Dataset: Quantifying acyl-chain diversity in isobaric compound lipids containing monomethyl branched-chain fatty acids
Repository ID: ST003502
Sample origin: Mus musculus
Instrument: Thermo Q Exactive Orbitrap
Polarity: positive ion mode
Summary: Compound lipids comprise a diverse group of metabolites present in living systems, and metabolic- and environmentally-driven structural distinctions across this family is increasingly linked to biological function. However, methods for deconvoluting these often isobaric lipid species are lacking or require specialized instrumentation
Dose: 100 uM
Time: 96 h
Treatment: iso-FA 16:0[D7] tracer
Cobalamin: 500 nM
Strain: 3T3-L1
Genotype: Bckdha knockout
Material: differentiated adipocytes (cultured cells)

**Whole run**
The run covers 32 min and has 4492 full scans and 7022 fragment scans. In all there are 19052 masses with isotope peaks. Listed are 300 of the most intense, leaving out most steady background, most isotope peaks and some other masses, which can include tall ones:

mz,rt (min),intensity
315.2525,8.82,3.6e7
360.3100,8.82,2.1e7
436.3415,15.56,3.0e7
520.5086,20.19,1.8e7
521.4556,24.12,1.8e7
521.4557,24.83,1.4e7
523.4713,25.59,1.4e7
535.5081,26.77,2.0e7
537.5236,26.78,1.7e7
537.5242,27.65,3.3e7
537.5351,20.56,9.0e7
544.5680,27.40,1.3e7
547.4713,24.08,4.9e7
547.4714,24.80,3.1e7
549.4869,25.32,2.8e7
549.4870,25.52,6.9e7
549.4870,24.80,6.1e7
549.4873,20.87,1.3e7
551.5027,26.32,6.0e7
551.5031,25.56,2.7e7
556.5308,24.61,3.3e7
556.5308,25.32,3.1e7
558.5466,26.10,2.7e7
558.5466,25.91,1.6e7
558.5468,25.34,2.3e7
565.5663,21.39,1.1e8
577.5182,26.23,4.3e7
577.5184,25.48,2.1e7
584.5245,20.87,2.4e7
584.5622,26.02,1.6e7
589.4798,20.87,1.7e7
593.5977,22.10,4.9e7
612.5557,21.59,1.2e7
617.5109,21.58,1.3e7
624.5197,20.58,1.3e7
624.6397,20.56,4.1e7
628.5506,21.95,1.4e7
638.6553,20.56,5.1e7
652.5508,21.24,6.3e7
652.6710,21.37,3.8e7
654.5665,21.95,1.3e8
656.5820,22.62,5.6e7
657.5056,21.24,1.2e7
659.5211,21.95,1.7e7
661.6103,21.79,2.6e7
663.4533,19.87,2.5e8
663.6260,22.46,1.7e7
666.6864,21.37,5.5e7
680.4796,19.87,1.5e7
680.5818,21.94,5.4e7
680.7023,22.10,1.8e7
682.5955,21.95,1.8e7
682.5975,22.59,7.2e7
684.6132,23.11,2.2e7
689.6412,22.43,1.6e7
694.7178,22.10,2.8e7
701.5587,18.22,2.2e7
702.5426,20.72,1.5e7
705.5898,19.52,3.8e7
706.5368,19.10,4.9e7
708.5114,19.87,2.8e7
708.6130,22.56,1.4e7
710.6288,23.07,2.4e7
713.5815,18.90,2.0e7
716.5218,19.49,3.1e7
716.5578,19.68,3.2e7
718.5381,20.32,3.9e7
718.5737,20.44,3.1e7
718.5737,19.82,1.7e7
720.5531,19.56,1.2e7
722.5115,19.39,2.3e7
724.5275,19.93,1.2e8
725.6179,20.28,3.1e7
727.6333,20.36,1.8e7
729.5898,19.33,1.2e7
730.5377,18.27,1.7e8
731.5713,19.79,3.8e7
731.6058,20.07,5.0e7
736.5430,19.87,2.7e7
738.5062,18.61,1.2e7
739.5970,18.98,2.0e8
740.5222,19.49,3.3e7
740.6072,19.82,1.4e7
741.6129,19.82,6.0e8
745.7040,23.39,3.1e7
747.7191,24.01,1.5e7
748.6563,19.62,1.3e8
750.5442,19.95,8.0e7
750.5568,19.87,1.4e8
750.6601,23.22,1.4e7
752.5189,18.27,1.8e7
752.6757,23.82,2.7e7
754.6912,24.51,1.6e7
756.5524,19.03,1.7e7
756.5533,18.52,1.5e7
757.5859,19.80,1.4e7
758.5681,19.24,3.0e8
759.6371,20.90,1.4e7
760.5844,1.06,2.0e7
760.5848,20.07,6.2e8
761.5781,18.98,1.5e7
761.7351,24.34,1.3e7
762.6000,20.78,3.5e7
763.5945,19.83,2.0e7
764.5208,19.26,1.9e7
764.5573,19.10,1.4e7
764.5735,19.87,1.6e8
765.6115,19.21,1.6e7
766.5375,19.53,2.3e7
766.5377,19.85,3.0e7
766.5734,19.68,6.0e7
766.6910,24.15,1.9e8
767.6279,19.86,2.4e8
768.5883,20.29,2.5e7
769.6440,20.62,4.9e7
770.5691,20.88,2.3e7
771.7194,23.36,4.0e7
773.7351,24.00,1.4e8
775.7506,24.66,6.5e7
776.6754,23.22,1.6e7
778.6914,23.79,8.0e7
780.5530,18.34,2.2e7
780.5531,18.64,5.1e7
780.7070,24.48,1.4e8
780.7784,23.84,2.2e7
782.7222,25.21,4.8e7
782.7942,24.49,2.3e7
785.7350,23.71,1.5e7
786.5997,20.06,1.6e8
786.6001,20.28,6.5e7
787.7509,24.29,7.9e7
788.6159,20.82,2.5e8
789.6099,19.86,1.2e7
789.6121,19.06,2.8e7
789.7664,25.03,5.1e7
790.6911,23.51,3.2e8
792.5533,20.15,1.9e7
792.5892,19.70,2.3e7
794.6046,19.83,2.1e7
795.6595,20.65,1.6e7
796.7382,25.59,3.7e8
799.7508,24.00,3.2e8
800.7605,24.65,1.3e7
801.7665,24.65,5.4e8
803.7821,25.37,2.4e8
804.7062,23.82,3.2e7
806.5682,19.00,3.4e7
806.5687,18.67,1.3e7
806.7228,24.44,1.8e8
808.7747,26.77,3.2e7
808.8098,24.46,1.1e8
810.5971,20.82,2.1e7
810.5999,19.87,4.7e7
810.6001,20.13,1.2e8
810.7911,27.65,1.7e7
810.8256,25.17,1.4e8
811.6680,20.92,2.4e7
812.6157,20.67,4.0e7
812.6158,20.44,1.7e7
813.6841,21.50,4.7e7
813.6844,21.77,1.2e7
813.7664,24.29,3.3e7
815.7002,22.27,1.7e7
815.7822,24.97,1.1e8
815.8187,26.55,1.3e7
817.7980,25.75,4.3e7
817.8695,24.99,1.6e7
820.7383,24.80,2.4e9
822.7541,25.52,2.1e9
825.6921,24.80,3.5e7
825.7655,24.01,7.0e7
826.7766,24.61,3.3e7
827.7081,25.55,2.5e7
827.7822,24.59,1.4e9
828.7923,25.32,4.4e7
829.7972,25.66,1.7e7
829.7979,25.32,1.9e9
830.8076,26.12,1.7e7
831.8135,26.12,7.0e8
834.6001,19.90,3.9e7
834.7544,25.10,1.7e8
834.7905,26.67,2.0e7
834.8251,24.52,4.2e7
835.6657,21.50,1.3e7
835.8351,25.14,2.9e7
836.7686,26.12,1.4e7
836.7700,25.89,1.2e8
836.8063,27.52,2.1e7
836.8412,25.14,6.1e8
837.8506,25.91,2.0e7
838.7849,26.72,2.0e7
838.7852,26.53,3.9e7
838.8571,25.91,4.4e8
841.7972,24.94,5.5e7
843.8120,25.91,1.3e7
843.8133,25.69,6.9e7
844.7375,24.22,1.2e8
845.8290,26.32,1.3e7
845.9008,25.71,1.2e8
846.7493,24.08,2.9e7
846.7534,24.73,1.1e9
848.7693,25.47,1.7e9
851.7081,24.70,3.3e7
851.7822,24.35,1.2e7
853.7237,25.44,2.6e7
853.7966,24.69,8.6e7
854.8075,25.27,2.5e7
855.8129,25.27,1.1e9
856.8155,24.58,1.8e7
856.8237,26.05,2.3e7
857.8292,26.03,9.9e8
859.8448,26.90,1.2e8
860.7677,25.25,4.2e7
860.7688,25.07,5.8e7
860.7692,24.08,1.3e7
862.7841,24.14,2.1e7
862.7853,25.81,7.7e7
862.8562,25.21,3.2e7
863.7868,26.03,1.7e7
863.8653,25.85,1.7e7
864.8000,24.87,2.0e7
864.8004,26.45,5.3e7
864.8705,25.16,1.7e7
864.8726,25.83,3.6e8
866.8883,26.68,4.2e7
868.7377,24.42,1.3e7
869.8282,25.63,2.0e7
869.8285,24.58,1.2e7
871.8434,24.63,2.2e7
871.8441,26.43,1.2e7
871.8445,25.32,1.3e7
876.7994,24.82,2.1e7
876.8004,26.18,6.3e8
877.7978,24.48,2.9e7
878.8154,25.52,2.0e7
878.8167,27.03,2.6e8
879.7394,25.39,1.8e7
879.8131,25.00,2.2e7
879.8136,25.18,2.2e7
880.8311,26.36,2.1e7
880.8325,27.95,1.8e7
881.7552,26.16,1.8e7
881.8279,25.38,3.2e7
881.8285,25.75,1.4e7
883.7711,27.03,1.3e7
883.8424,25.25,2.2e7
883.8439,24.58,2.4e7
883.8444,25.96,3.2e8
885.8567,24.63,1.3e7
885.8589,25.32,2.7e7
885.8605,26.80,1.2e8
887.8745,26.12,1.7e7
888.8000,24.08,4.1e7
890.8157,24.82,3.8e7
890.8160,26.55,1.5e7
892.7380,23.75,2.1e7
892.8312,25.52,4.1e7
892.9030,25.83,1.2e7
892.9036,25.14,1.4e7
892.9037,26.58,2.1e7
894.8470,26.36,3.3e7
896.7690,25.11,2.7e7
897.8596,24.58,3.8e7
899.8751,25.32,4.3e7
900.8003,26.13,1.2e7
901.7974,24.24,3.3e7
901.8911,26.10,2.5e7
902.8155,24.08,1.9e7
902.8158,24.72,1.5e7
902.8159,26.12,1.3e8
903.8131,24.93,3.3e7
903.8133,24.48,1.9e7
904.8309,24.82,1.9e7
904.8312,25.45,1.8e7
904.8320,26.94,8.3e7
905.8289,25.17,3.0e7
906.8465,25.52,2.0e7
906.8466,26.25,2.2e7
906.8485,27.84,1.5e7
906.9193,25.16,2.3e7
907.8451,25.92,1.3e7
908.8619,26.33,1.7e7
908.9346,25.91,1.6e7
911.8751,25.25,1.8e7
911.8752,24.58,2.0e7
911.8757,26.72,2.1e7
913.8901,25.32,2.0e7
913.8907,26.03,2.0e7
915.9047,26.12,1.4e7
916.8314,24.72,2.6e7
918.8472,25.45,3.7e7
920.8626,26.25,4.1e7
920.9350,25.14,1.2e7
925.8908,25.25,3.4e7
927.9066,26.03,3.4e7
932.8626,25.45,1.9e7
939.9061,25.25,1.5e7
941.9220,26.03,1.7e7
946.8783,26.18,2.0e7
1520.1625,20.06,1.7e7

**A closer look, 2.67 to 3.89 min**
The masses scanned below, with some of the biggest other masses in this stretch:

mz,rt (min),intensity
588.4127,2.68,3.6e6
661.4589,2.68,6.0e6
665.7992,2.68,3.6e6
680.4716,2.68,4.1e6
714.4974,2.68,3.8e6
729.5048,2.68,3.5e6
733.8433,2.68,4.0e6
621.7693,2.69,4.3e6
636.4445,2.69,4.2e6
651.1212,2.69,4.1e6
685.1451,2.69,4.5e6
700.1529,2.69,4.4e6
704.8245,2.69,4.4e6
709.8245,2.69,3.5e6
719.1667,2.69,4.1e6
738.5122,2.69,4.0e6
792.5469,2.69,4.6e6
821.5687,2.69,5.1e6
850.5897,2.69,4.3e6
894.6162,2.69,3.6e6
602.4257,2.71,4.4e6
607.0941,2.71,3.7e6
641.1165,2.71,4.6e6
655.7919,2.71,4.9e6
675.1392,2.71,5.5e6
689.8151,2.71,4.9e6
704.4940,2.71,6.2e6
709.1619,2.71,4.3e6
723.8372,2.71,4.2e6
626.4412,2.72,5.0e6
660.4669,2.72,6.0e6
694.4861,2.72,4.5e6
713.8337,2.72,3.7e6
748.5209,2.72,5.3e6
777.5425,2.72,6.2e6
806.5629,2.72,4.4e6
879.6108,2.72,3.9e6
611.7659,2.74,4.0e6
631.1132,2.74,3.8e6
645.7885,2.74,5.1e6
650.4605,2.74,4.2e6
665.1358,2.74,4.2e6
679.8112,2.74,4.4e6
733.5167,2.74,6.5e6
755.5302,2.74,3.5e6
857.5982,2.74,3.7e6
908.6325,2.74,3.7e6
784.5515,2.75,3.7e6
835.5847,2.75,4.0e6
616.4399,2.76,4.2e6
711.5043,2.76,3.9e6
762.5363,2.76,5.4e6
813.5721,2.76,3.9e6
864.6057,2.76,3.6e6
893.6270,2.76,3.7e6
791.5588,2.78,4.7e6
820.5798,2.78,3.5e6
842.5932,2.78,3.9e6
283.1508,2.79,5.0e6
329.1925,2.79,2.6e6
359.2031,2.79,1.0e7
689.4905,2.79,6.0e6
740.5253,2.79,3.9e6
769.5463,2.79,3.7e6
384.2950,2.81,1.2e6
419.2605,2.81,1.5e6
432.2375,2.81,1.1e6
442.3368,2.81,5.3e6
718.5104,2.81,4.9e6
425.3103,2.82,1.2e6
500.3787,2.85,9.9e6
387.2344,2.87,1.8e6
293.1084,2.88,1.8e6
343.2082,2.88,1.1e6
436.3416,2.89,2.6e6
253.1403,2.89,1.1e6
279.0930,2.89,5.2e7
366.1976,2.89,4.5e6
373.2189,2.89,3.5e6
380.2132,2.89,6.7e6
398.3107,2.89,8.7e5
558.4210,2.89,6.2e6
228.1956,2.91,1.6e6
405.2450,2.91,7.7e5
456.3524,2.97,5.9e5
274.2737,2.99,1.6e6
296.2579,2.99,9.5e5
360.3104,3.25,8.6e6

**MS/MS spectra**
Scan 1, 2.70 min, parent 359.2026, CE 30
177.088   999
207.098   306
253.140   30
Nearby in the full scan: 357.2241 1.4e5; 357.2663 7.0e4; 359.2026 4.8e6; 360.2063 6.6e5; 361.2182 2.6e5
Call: Ion formula C14H27N6O5+; adduct and structure open. Estimated probability 0.97.
Fragment ions:
- 207.098 = C7H15N2O5+
- 177.088 = C7H9N6+

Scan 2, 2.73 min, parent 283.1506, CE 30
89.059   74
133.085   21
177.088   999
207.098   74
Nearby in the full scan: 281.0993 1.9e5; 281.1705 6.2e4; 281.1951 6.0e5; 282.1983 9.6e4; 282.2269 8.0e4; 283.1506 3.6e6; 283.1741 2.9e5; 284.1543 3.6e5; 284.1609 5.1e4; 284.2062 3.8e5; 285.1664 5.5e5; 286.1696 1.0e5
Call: Fragments with one fitting formula: 89.059 C4H9O2+.

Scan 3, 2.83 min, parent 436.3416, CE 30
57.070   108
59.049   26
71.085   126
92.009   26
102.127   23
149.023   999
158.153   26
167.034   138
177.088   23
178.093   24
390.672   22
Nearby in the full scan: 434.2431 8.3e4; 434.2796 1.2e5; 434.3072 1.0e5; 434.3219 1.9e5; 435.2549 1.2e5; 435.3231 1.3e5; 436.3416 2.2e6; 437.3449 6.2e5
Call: C26H46NO4+; most likely C26H42O4 as [M+NH4]+. No structure assigned. Estimated probability 0.92. Likely class: Benzene and substituted derivatives.
Fragment ions:
- 167.034 = C8H7O4+
- 149.023 = C8H5O3+
- 71.085 = C5H11+
- 57.070 = C4H9+
Structure candidates for C26H42O4 [M+NH4]+, most likely first:
- 11% Dinonyl phthalate, CCCCCCCCCOC(=O)c1ccccc1C(=O)OCCCCCCCCC
- 5% Octyl decyl phthalate, CCCCCCCCCCOC(=O)c1ccccc1C(=O)OCCCCCCCC
- 4% 1-O-heptyl 2-O-undecyl benzene-1,2-dicarboxylate, CCCCCCCCCCCOC(=O)c1ccccc1C(=O)OCCCCCCC
- 3% bis(2-ethylheptyl) benzene-1,2-dicarboxylate, CCCCCC(CC)COC(=O)c1ccccc1C(=O)OCC(CC)CCCCC
- 77% something else

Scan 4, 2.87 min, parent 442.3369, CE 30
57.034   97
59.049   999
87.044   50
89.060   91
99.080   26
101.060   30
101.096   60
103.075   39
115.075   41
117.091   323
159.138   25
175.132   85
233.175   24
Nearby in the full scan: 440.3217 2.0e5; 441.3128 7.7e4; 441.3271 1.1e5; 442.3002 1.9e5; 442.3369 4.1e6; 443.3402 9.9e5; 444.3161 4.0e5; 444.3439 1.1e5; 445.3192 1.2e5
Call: [M+NH4]+ of C21H44O8, probably PPG (7), CC(O)COC(C)COC(C)COC(C)COC(C)COC(C)COC(C)CO. Estimated probability 0.84. Likely class: Organooxygen compounds.
Fragment ions:
- 175.132 = C9H19O3+
- 117.091 = C6H13O2+
- 115.075 = C6H11O2+
- 101.096 = C6H13O+
- 89.060 = C4H9O2+ (*COC(C)CO)
- 87.044 = C4H7O2+
- 59.049 = C3H7O+
- 57.034 = C3H5O+
Structure candidates for C21H44O8 [M+NH4]+, most likely first:
- 84% PPG (7), CC(O)COC(C)COC(C)COC(C)COC(C)COC(C)COC(C)CO
- 3% CC(O)COCC(C)OCC(C)OCC(C)OCC(C)OCC(C)OCC(C)O
- 13% something else

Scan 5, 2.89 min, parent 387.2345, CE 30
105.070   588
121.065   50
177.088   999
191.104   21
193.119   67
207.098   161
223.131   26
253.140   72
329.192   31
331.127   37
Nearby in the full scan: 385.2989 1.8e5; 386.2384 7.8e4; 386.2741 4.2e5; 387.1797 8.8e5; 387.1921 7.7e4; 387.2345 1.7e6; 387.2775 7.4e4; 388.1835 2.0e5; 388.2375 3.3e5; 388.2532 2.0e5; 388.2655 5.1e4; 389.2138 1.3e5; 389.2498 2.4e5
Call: Ion formula C16H31N6O5+; adduct and structure open. Another ion of the same compound would help confirm this. Estimated probability 0.91.
Fragment ions:
- 253.140 = C10H17N6O2+
- 193.119 = C8H13N6+
- 177.088 = C7H9N6+
- 121.065 = C8H9O+
- 105.070 = C8H9+

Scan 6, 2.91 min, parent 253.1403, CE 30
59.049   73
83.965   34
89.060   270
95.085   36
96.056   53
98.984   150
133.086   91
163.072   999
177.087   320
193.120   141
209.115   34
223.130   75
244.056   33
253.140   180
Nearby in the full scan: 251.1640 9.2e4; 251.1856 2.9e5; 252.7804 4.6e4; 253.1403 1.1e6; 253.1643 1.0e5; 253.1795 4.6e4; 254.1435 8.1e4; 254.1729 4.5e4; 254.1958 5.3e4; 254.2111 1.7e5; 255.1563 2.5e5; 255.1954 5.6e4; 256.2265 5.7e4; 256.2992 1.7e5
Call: Mass differences fit C2H4O2 to 193.120. Fragments with one fitting formula: 133.086 C6H13O3+, 89.060 C4H9O2+, 59.049 C3H7O+.

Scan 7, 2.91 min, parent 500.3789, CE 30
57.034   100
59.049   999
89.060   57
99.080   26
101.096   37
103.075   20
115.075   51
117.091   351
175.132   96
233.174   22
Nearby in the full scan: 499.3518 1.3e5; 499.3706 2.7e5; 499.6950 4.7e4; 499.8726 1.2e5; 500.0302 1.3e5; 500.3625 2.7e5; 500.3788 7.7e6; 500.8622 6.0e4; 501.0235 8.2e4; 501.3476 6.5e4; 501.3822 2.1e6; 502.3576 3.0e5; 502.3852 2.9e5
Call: [M+NH4]+ of C24H50O9, probably PPG (8), CC(O)COC(C)COC(C)COC(C)COC(C)COC(C)COC(C)COC(C)CO. Estimated probability 0.72. Likely class: Organooxygen compounds.
Fragment ions:
- 175.132 = C9H19O3+
- 117.091 = C6H13O2+
- 115.075 = C6H11O2+
- 89.060 = C4H9O2+ (*COC(C)CO)
- 59.049 = C3H7O+
- 57.034 = C3H5O+
Structure candidates for C24H50O9 [M+NH4]+, most likely first:
- 72% PPG (8), CC(O)COC(C)COC(C)COC(C)COC(C)COC(C)COC(C)COC(C)CO
- 6% CC(O)COC(C)COC(C)COC(C)COCC(C)OCC(C)OCC(C)OCC(C)O
- 22% something else

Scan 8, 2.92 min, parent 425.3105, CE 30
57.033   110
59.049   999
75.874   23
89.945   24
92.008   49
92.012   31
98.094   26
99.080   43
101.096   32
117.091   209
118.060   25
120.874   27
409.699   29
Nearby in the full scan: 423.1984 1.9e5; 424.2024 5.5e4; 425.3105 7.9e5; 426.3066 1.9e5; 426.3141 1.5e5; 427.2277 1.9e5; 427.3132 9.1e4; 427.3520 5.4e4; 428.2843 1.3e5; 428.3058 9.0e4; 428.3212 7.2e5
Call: Appears at about the same time as scan 4, and together they fit one molecule, C21H44O8, as [M+NH4]+ there and [M+H]+ here. C21H44O8, seen as [M+H]+; assigned to PPG (7), CC(O)COC(C)COC(C)COC(C)COC(C)COC(C)COC(C)CO. Estimated probability 0.95. Likely class: Organooxygen compounds.
Fragment ions:
- 117.091 = C6H13O2+
- 99.080 = C6H11O+
- 59.049 = C3H7O+
- 57.033 = C3H5O+
Structure candidates for C21H44O8 [M+H]+, most likely first:
- 95% PPG (7), CC(O)COC(C)COC(C)COC(C)COC(C)COC(C)COC(C)CO
- 5% something else

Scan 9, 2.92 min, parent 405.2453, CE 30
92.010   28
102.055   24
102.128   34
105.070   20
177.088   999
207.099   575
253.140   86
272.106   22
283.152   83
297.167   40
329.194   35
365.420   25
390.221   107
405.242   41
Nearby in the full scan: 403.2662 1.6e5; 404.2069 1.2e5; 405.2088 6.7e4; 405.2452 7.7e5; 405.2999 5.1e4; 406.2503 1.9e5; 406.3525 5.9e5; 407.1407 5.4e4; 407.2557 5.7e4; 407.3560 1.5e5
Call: [M+H]+ of C16H32N6O6, probably CCOCN(COC)c1nc(N(COC)COC)nc(N(COC)COC)n1. Estimated probability 0.71. Likely class: Organonitrogen compounds.
Fragment ions:
- 405.242 = precursor
- 390.221 = C15H30N6O6+•
- 207.099 = C8H11N6O+
Structure candidates for C16H32N6O6 [M+H]+, most likely first:
- 71% CCOCN(COC)c1nc(N(COC)COC)nc(N(COC)COC)n1
- 29% something else

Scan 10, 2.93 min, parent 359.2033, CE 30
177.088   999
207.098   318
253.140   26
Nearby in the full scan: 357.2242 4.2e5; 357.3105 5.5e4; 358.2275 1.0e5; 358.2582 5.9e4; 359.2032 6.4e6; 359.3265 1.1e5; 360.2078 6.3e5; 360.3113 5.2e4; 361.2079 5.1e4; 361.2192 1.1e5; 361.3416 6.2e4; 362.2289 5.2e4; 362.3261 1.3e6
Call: Ion formula C14H27N6O5+; adduct and structure open. Estimated probability 0.97.
Fragment ions:
- 207.098 = C7H15N2O5+
- 177.088 = C7H9N6+

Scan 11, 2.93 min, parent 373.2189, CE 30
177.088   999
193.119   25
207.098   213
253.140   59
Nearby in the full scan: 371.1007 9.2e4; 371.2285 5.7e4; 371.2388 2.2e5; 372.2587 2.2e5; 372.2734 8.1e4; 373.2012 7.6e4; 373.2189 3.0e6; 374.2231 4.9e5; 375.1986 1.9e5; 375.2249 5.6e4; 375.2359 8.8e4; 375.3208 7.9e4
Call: Tentative composition C15H29N6O5+. Estimated probability 0.59.
Fragment ions:
- 253.140 = C10H17N6O2+
- 177.088 = C7H9N6+
Structure candidates for C15H30N6O6 [M+H-H2O]+, most likely first:
- 26% Hexa(methoxymethyl)melamine, COCN(COC)c1nc(N(COC)COC)nc(N(COC)COC)n1
- 74% something else

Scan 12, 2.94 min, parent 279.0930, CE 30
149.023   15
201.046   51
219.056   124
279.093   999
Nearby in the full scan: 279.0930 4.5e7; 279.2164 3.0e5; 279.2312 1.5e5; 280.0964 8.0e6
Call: Tentative composition C18H16OP+.

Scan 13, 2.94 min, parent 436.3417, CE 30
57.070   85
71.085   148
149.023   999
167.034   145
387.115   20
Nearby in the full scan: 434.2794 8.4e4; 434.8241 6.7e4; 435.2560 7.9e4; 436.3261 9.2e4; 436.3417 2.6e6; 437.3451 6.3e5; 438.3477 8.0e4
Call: C26H46NO4+; most likely C26H42O4 as [M+NH4]+. No structure assigned. Estimated probability 0.93. Likely class: Benzene and substituted derivatives.
Fragment ions:
- 167.034 = C8H7O4+
- 149.023 = C8H5O3+
- 71.085 = C5H11+
- 57.070 = C4H9+
Structure candidates for C26H42O4 [M+NH4]+, most likely first:
- 11% Dinonyl phthalate, CCCCCCCCCOC(=O)c1ccccc1C(=O)OCCCCCCCCC
- 5% Octyl decyl phthalate, CCCCCCCCCCOC(=O)c1ccccc1C(=O)OCCCCCCCC
- 4% 1-O-heptyl 2-O-undecyl benzene-1,2-dicarboxylate, CCCCCCCCCCCOC(=O)c1ccccc1C(=O)OCCCCCCC
- 3% bis(2-ethylheptyl) benzene-1,2-dicarboxylate, CCCCCC(CC)COC(=O)c1ccccc1C(=O)OCC(CC)CCCCC
- 77% something else

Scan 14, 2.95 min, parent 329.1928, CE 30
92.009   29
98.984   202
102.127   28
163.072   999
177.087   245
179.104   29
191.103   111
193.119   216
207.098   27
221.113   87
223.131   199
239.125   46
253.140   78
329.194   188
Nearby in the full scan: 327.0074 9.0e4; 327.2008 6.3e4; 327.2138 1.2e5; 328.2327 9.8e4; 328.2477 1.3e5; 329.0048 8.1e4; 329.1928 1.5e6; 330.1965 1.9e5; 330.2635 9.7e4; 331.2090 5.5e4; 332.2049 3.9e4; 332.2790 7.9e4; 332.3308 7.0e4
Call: Unknown.

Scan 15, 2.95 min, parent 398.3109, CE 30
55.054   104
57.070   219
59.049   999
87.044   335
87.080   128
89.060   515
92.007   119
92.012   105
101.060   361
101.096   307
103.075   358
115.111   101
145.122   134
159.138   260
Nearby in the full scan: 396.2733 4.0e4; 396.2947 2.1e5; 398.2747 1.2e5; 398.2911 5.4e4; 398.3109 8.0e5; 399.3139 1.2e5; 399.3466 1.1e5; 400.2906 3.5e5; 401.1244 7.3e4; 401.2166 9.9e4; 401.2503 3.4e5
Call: C19H44NO7+; most likely C19H40O7 as [M+NH4]+. No structure assigned. Estimated probability 0.95.
Fragment ions:
- 159.138 = C9H19O2+
- 145.122 = C8H17O2+
- 115.111 = C7H15O+
- 103.075 = C5H11O2+
- 101.096 = C6H13O+
- 101.060 = C5H9O2+
- 89.060 = C4H9O2+
- 87.080 = C5H11O+
- 87.044 = C4H7O2+
- 59.049 = C3H7O+
- 57.070 = C4H9+
- 55.054 = C4H7+
Structure candidates for C19H40O7 [M+NH4]+, most likely first:
- 11% CCCCOCCOCCOCCOCCOCCOCCOCCC
- 89% something else

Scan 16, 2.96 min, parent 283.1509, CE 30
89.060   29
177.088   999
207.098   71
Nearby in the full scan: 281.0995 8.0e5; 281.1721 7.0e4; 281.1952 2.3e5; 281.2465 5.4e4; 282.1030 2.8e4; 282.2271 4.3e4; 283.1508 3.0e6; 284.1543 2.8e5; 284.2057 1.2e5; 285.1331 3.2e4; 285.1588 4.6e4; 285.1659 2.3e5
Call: Tentative formulas, best first: C13H24NaO5+, score 0.09.

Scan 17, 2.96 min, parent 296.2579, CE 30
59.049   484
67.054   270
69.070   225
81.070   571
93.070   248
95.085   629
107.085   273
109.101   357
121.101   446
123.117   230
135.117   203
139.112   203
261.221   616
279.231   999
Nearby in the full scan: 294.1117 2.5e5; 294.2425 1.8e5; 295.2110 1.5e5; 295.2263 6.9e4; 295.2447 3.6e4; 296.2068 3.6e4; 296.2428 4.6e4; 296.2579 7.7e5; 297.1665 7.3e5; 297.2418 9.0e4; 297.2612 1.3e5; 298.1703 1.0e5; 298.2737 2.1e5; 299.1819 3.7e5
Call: C18H34NO2+; most likely C18H30O2 as [M+NH4]+. No structure assigned. Estimated probability 0.92.
Fragment ions:
- 279.231 = C18H31O2+ (loss of NH3)
- 261.221 = C18H29O+ (loss of H2O + NH3)
- 139.112 = C9H15O+
- 135.117 = C10H15+
- 123.117 = C9H15+
- 121.101 = C9H13+
- 109.101 = C8H13+
- 107.085 = C8H11+
- 95.085 = C7H11+
- 93.070 = C7H9+
- 81.070 = C6H9+
- 69.070 = C5H9+
- 67.054 = C5H7+
- 59.049 = C3H7O+

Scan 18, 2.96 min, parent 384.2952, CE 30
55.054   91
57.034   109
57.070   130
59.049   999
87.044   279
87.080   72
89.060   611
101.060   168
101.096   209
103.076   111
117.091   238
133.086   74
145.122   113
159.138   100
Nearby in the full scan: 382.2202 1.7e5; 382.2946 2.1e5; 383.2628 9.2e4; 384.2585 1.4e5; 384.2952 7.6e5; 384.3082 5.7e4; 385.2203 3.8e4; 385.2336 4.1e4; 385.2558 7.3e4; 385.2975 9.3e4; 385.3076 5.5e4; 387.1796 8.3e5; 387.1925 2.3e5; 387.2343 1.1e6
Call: C18H42NO7+; most likely C18H38O7 as [M+NH4]+. No structure assigned. A better scan would help confirm this. Estimated probability 0.85.
Fragment ions:
- 159.138 = C9H19O2+
- 145.122 = C8H17O2+
- 133.086 = C6H13O3+
- 117.091 = C6H13O2+
- 103.076 = C5H11O2+
- 101.096 = C6H13O+
- 101.060 = C5H9O2+
- 89.060 = C4H9O2+
- 87.080 = C5H11O+
- 87.044 = C4H7O2+
- 59.049 = C3H7O+
- 57.070 = C4H9+
- 57.034 = C3H5O+
- 55.054 = C4H7+
Structure candidates for C18H38O7 [M+NH4]+, most likely first:
- 5% CCCCOCCCOCCOCCOCCOCCOCCOC (in silico)
- 5% CCCCCOCCOCCOCCOCCOCCOCCOC
- 90% something else

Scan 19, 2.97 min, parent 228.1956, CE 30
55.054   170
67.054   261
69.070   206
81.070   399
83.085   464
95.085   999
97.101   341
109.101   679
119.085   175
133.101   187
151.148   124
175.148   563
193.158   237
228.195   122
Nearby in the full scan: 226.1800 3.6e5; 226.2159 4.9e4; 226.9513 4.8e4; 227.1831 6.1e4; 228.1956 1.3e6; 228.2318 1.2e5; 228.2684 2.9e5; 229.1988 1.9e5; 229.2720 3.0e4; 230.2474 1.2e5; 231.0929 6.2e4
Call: Ion formula C13H26NO2+; adduct and structure open. Estimated probability 1.00.
Fragment ions:
- 228.195 = precursor
- 193.158 = C13H21O+ (loss of H2O + NH3)
- 175.148 = C13H19+ (loss of 2 H2O + NH3)
- 151.148 = C11H19+ (loss of C2H7NO2)
- 133.101 = C10H13+
- 119.085 = C9H11+
- 109.101 = C8H13+
- 97.101 = C7H13+
- 95.085 = C7H11+
- 83.085 = C6H11+
- 81.070 = C6H9+
- 69.070 = C5H9+
- 67.054 = C5H7+
- 55.054 = C4H7+

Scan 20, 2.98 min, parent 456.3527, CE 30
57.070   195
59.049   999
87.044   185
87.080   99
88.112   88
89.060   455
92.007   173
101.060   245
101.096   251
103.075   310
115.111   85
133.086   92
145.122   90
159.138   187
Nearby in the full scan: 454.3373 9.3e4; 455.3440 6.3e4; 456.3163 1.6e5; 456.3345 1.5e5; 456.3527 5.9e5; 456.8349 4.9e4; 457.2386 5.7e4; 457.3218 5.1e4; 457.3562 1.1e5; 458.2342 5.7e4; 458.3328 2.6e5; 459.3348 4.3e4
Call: C22H50NO8+; most likely C22H46O8 as [M+NH4]+. No structure assigned. A better scan would help confirm this. Estimated probability 0.91.
Fragment ions:
- 159.138 = C9H19O2+
- 145.122 = C8H17O2+
- 133.086 = C6H13O3+
- 115.111 = C7H15O+
- 103.075 = C5H11O2+
- 101.096 = C6H13O+
- 101.060 = C5H9O2+
- 89.060 = C4H9O2+
- 87.080 = C5H11O+
- 87.044 = C4H7O2+
- 59.049 = C3H7O+
- 57.070 = C4H9+

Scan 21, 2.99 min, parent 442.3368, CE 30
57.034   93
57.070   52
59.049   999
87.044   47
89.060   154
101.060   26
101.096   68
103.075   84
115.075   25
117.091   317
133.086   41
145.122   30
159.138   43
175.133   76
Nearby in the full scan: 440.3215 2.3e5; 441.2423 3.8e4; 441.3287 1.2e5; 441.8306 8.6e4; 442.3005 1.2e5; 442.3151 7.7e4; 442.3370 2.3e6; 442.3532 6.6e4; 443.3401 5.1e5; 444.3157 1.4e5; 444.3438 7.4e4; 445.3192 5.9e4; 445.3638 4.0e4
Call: [M+NH4]+ of C21H44O8, probably PPG (7), CC(O)COC(C)COC(C)COC(C)COC(C)COC(C)COC(C)CO. Estimated probability 0.82. Likely class: Organooxygen compounds.
Fragment ions:
- 175.133 = C9H19O3+
- 159.138 = C9H19O2+
- 133.086 = C6H13O3+
- 117.091 = C6H13O2+
- 103.075 = C5H11O2+ (*C(C)OCC(C)O)
- 101.096 = C6H13O+
- 89.060 = C4H9O2+ (*COC(C)CO)
- 87.044 = C4H7O2+
- 59.049 = C3H7O+
- 57.070 = C4H9+
- 57.034 = C3H5O+
Structure candidates for C21H44O8 [M+NH4]+, most likely first:
- 82% PPG (7), CC(O)COC(C)COC(C)COC(C)COC(C)COC(C)COC(C)CO
- 3% CC(O)COCC(C)OCC(C)OCC(C)OCC(C)OCC(C)OCC(C)O
- 15% something else

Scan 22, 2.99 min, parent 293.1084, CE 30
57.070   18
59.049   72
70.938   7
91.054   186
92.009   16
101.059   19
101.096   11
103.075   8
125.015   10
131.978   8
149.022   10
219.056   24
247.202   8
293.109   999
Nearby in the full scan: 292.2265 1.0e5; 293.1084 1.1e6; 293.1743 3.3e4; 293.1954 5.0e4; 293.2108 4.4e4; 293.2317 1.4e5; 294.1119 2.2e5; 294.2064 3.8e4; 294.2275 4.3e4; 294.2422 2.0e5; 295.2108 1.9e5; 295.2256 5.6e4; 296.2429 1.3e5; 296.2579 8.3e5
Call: [M+H]+ of C19H17OP, probably Benzyldiphenylphosphine oxide, O=P(Cc1ccccc1)(c1ccccc1)c1ccccc1.

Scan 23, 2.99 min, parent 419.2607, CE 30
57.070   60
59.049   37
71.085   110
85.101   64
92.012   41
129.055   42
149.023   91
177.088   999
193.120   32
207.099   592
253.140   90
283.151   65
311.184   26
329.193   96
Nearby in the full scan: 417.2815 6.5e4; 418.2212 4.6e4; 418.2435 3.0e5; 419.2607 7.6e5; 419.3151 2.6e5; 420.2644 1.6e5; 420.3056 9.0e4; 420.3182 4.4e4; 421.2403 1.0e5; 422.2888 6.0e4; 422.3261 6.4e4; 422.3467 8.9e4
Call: [M+H]+ of C17H34N6O6; a weak lead is COCCN(COC)c1nc(N(CCOC)COC)nc(N(COC)COC)n1 or something close to it. Estimated probability 0.51.
Fragment ions:
- 329.193 = C13H25N6O4+ (loss of C4H10O2)
- 253.140 = C9H21N2O6+
- 207.099 = C8H11N6O+
- 177.088 = C7H9N6+
- 149.023 = C8H5O3+
- 129.055 = C6H9O3+
- 85.101 = C6H13+
- 71.085 = C5H11+
- 57.070 = C4H9+
Structure candidates for C17H34N6O6 [M+H]+, most likely first:
- 41% COCCN(COC)c1nc(N(CCOC)COC)nc(N(COC)COC)n1
- 59% something else

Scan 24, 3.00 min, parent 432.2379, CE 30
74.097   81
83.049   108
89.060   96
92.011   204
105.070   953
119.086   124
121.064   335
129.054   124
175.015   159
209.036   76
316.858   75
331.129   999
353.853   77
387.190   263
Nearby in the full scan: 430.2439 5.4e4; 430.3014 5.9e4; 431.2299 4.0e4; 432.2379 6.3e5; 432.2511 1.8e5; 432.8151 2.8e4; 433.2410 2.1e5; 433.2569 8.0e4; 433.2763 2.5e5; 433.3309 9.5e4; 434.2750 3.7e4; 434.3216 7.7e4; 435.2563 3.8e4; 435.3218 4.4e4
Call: Tentative composition C24H34NO6+. A better scan would help confirm this. Estimated probability 0.78.
Fragment ions:
- 129.054 = C6H9O3+
- 121.064 = C8H9O+
- 119.086 = C9H11+
- 105.070 = C8H9+
- 83.049 = C5H7O+

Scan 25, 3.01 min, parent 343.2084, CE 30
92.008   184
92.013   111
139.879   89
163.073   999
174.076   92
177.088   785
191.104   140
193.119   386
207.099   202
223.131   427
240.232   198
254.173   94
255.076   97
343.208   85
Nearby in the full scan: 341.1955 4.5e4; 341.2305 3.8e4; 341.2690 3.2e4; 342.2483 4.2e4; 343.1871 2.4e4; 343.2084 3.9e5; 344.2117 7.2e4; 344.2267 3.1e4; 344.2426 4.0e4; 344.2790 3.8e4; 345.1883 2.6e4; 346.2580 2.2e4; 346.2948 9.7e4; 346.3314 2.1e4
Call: Tentative composition C14H27N6O4+. Estimated probability 0.50.
Fragment ions:
- 343.208 = precursor
- 223.131 = C11H17N3O2+•
- 207.099 = C10H13N3O2+•
- 177.088 = C7H9N6+
- 174.076 = C7H12NO4+
- 163.073 = C6H7N6+

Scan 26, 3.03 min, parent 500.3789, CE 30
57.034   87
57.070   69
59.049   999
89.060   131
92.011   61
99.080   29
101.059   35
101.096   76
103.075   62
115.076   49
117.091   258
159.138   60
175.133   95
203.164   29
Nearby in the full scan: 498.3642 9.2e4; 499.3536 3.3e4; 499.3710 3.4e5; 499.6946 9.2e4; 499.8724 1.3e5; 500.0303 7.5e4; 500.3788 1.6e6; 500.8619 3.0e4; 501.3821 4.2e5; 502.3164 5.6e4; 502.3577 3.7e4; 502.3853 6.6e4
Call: Tentatively PPG (8), CC(O)COC(C)COC(C)COC(C)COC(C)COC(C)COC(C)COC(C)CO (C24H50O9, [M+NH4]+). Estimated probability 0.69.
Fragment ions:
- 175.133 = C9H19O3+
- 159.138 = C9H19O2+
- 117.091 = C6H13O2+
- 115.076 = C6H11O2+
- 103.075 = C5H11O2+
- 101.096 = C6H13O+
- 89.060 = C4H9O2+
- 59.049 = C3H7O+
- 57.070 = C4H9+
- 57.034 = C3H5O+
Structure candidates for C24H50O9 [M+NH4]+, most likely first:
- 69% PPG (8), CC(O)COC(C)COC(C)COC(C)COC(C)COC(C)COC(C)COC(C)CO
- 6% CC(O)COC(C)COC(C)COC(C)COCC(C)OCC(C)OCC(C)OCC(C)O
- 25% something else

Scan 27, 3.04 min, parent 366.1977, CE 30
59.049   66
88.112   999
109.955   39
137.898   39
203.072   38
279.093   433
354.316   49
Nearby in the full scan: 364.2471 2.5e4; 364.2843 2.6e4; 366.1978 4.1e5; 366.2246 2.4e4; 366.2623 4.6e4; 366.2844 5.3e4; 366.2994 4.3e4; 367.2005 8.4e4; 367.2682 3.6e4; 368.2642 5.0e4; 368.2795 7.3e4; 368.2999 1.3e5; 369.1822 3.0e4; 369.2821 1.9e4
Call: Fragments with one fitting formula: 88.112 C5H14N+, 59.049 C3H7O+.

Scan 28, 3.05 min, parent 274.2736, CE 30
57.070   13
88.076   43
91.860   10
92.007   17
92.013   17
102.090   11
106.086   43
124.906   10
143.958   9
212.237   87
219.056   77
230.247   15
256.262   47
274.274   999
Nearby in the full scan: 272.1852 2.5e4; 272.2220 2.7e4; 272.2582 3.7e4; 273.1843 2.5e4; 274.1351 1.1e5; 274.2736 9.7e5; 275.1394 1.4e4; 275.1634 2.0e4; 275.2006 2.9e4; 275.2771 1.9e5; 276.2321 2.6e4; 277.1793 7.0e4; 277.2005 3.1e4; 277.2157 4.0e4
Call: C16H36NO2+; most likely C16H35NO2 as [M+H]+. No structure assigned. Estimated probability 0.77.
Fragment ions:
- 274.274 = precursor
- 256.262 = C16H34NO+ (loss of H2O)
- 230.247 = C14H32NO+ (loss of C2H4O)
- 212.237 = C14H30N+ (loss of C2H6O2)
- 106.086 = C4H12NO2+
- 102.090 = C5H12NO+
- 88.076 = C4H10NO+
- 57.070 = C4H9+
Structure candidates, most likely first:
- 35% Lauryldiethanolamine, CCCCCCCCCCCCN(CCO)CCO as [M+H]+
- 12% Palmitic acid, CCCCCCCCCCCCCCCC(=O)O as [M+NH4]+
- 53% something else

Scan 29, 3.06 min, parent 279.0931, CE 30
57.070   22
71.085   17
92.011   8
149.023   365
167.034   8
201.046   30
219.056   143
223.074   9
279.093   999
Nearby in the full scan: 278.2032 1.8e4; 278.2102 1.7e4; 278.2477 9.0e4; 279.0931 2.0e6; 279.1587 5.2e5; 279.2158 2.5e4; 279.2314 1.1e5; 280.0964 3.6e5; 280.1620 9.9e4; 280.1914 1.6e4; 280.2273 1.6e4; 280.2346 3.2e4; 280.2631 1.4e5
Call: Tentative composition C18H16OP+.

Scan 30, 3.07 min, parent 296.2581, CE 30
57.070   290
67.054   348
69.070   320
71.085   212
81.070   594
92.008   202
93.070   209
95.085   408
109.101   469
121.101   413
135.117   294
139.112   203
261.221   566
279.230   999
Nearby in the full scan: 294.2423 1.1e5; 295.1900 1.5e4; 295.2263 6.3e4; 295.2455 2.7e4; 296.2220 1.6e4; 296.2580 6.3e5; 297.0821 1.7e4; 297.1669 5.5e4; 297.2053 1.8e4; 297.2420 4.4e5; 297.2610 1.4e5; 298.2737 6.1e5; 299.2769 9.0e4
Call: Ion formula C18H34NO2+; adduct and structure open. Estimated probability 1.00.
Fragment ions:
- 261.221 = C18H29O+ (loss of H2O + NH3)
- 139.112 = C9H15O+
- 135.117 = C10H15+
- 121.101 = C9H13+
- 109.101 = C8H13+
- 95.085 = C7H11+
- 93.070 = C7H9+
- 81.070 = C6H9+
- 71.085 = C5H11+
- 69.070 = C5H9+
- 67.054 = C5H7+
- 57.070 = C4H9+

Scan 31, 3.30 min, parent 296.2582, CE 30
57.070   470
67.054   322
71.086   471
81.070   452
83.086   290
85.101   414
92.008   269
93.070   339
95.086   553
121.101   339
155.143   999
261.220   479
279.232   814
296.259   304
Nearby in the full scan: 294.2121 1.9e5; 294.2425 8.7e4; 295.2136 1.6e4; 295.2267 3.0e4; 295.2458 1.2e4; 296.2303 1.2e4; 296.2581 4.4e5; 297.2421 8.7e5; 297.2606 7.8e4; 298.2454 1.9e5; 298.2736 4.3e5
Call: Ion formula C18H34NO2+; adduct and structure open. Estimated probability 1.00.
Fragment ions:
- 296.259 = precursor
- 261.220 = C18H29O+ (loss of H2O + NH3)
- 155.143 = C10H19O+
- 121.101 = C9H13+
- 95.086 = C7H11+
- 93.070 = C7H9+
- 85.101 = C6H13+
- 83.086 = C6H11+
- 81.070 = C6H9+
- 71.086 = C5H11+
- 67.054 = C5H7+
- 57.070 = C4H9+

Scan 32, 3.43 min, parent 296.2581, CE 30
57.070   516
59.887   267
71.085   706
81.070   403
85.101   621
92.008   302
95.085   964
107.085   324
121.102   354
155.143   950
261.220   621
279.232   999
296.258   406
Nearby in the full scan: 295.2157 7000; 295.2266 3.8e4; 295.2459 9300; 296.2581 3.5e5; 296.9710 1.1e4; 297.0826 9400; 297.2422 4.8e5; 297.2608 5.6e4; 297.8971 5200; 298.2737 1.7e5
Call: Ion formula C18H34NO2+; adduct and structure open. Estimated probability 1.00.
Fragment ions:
- 296.258 = precursor
- 279.232 = C18H31O2+ (loss of NH3)
- 261.220 = C18H29O+ (loss of H2O + NH3)
- 155.143 = C10H19O+
- 121.102 = C9H13+
- 107.085 = C8H11+
- 95.085 = C7H11+
- 85.101 = C6H13+
- 81.070 = C6H9+
- 71.085 = C5H11+
- 57.070 = C4H9+

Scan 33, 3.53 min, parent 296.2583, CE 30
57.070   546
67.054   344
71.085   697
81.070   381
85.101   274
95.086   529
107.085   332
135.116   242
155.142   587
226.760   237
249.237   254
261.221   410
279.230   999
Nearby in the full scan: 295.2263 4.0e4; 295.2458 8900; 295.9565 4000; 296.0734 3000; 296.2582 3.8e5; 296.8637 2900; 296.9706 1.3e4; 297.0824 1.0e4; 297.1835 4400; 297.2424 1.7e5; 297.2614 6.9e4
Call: Ion formula C18H34NO2+; adduct and structure open. Estimated probability 1.00.
Fragment ions:
- 279.230 = C18H31O2+ (loss of NH3)
- 261.221 = C18H29O+ (loss of H2O + NH3)
- 155.142 = C10H19O+
- 135.116 = C10H15+
- 107.085 = C8H11+
- 95.086 = C7H11+
- 85.101 = C6H13+
- 81.070 = C6H9+
- 71.085 = C5H11+
- 67.054 = C5H7+
- 57.070 = C4H9+

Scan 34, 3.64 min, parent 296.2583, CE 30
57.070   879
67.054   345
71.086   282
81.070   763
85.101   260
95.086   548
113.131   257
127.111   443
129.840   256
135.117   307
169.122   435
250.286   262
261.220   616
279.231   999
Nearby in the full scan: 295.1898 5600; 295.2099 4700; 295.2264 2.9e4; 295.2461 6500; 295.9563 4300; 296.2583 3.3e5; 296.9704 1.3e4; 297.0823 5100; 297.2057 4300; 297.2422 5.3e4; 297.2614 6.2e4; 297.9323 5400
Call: Ion formula C18H34NO2+; adduct and structure open. Estimated probability 1.00.
Fragment ions:
- 279.231 = C18H31O2+ (loss of NH3)
- 261.220 = C18H29O+ (loss of H2O + NH3)
- 169.122 = C10H17O2+
- 135.117 = C10H15+
- 127.111 = C8H15O+
- 95.086 = C7H11+
- 85.101 = C6H13+
- 81.070 = C6H9+
- 71.086 = C5H11+
- 67.054 = C5H7+
- 57.070 = C4H9+

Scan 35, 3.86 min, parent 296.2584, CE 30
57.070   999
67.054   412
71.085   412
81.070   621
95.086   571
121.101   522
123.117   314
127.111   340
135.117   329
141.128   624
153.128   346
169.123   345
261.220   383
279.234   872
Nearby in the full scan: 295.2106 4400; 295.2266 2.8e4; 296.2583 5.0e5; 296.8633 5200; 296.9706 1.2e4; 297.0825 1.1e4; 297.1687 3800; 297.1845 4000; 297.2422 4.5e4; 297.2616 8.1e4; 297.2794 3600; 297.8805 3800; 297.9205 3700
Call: Ion formula C18H34NO2+; adduct and structure open. Estimated probability 1.00.
Fragment ions:
- 261.220 = C18H29O+ (loss of H2O + NH3)
- 169.123 = C10H17O2+
- 153.128 = C10H17O+
- 141.128 = C9H17O+
- 135.117 = C10H15+
- 127.111 = C8H15O+
- 123.117 = C9H15+
- 121.101 = C9H13+
- 95.086 = C7H11+
- 81.070 = C6H9+
- 71.085 = C5H11+
- 67.054 = C5H7+
- 57.070 = C4H9+

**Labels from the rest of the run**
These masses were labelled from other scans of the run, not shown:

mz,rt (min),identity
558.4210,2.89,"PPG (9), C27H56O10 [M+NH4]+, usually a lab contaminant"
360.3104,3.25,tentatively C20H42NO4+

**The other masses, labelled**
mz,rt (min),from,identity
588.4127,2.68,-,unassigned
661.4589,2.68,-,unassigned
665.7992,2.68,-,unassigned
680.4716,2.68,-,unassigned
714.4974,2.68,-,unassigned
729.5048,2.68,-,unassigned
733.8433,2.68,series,"probably an ethoxylated polymer, in a series with steps of C2H4O"
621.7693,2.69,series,"probably an ethoxylated polymer, in a series with steps of C2H4O"
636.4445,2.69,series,"probably an ethoxylated polymer, in a series with steps of C2H4O"
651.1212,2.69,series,"probably an ethoxylated polymer, in a series with steps of C2H4O"
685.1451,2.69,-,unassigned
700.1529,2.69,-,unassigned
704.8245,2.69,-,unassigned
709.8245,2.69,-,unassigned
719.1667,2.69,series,"probably an ethoxylated polymer, in a series with steps of C2H4O"
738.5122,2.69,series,"probably an ethoxylated polymer, in a series with steps of C2H4O"
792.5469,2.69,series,"probably an ethoxylated polymer, in a series with steps of C2H4O"
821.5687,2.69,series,"probably an ethoxylated polymer, in a series with steps of C2H4O"
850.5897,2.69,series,"probably an ethoxylated polymer, in a series with steps of C2H4O"
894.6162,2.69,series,"probably an ethoxylated polymer, in a series with steps of C2H4O"
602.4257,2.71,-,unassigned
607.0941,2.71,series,"probably an ethoxylated polymer, in a series with steps of C2H4O"
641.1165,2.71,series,"probably an ethoxylated polymer, in a series with steps of C2H4O"
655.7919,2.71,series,"probably an ethoxylated polymer, in a series with steps of C2H4O"
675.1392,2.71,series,"probably an ethoxylated polymer, in a series with steps of C2H4O"
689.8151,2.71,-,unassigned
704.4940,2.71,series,"probably an ethoxylated polymer, in a series with steps of C2H4O"
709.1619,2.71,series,"probably an ethoxylated polymer, in a series with steps of C2H4O"
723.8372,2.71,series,"probably an ethoxylated polymer, in a series with steps of C2H4O"
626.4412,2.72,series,"probably an ethoxylated polymer, in a series with steps of C2H4O"
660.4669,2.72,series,"probably an ethoxylated polymer, in a series with steps of C2H4O"
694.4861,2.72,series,"probably an ethoxylated polymer, in a series with steps of C2H4O"
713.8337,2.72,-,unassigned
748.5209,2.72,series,"probably an ethoxylated polymer, in a series with steps of C2H4O"
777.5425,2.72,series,"probably an ethoxylated polymer, in a series with steps of C2H4O"
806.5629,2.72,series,"probably an ethoxylated polymer, in a series with steps of C2H4O"
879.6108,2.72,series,"probably an ethoxylated polymer, in a series with steps of C2H4O"
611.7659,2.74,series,"probably an ethoxylated polymer, in a series with steps of C2H4O"
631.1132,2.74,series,"probably an ethoxylated polymer, in a series with steps of C2H4O"
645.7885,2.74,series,"probably an ethoxylated polymer, in a series with steps of C2H4O"
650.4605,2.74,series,"probably an ethoxylated polymer, in a series with steps of C2H4O"
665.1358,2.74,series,"probably an ethoxylated polymer, in a series with steps of C2H4O"
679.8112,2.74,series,"probably an ethoxylated polymer, in a series with steps of C2H4O"
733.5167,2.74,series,"probably an ethoxylated polymer, in a series with steps of C2H4O"
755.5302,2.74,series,"probably an ethoxylated polymer, in a series with steps of C2H4O"
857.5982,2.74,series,"probably an ethoxylated polymer, in a series with steps of C2H4O"
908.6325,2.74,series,"probably an ethoxylated polymer, in a series with steps of C2H4O"
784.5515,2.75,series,"probably an ethoxylated polymer, in a series with steps of C2H4O"
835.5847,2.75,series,"probably an ethoxylated polymer, in a series with steps of C2H4O"
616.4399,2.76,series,"probably an ethoxylated polymer, in a series with steps of C2H4O"
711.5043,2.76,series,"probably an ethoxylated polymer, in a series with steps of C2H4O"
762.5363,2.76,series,"probably an ethoxylated polymer, in a series with steps of C2H4O"
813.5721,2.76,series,"probably an ethoxylated polymer, in a series with steps of C2H4O"
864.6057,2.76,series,"probably an ethoxylated polymer, in a series with steps of C2H4O"
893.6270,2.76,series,"probably an ethoxylated polymer, in a series with steps of C2H4O"
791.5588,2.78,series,"probably an ethoxylated polymer, in a series with steps of C2H4O"
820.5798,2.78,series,"probably an ethoxylated polymer, in a series with steps of C2H4O"
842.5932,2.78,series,"probably an ethoxylated polymer, in a series with steps of C2H4O"
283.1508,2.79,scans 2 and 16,unassigned
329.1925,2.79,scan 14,unassigned
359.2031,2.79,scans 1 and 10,C14H27N6O5+
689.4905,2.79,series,"probably an ethoxylated polymer, in a series with steps of C2H4O"
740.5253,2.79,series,"probably an ethoxylated polymer, in a series with steps of C2H4O"
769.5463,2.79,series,"probably an ethoxylated polymer, in a series with steps of C2H4O"
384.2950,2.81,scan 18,probably C18H38O7 [M+NH4]+
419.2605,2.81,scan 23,"tentatively COCCN(COC)c1nc(N(CCOC)COC)nc(N(COC)COC)n1 or an isomer, C17H34N6O6 [M+H]+, usually a lab contaminant"
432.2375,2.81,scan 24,tentatively C24H34NO6+
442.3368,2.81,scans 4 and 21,"likely PPG (7), C21H44O8 [M+NH4]+, usually a lab contaminant"
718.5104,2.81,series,"probably an ethoxylated polymer, in a series with steps of C2H4O"
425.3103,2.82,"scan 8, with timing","probably [M+H]+ of the molecule that gives 442.3368 (likely PPG (7)), usually a lab contaminant"
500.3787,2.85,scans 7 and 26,"likely PPG (8), C24H50O9 [M+NH4]+, usually a lab contaminant"
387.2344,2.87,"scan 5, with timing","probably [M+H-H2O]+ of the molecule that gives 405.2450 (likely CCOCN(COC)c1nc(N(COC)COC)nc(N(COC)COC)n1), usually a lab contaminant"
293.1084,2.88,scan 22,"likely Benzyldiphenylphosphine oxide, C19H17OP [M+H]+, usually a lab contaminant"
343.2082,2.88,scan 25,tentatively C14H27N6O4+
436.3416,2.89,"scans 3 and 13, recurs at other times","probably C26H42O4 [M+NH4]+ (perhaps background, or a peak's tail)"
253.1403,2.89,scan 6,unassigned
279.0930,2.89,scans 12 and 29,tentatively C18H16OP+
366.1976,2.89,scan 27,unassigned
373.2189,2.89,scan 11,tentatively C15H29N6O5+
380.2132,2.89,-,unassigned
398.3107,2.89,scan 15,probably C19H40O7 [M+NH4]+
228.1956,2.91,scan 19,C13H26NO2+
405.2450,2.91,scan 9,"likely CCOCN(COC)c1nc(N(COC)COC)nc(N(COC)COC)n1, C16H32N6O6 [M+H]+, usually a lab contaminant"
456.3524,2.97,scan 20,probably C22H46O8 [M+NH4]+
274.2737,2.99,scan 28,probably C16H35NO2 [M+H]+
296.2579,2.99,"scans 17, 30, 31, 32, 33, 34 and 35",probably C18H30O2 [M+NH4]+

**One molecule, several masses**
- At 2.81 min, 2 masses probably come from one molecule, likely PPG (7) (C21H44O8), usually a lab contaminant: 442.3368 [M+NH4]+ and 425.3103 [M+H]+.
- At 2.91 min, 2 masses probably come from one molecule, likely CCOCN(COC)c1nc(N(COC)COC)nc(N(COC)COC)n1 (C16H32N6O6), usually a lab contaminant: 405.2450 [M+H]+ and 387.2344 [M+H-H2O]+.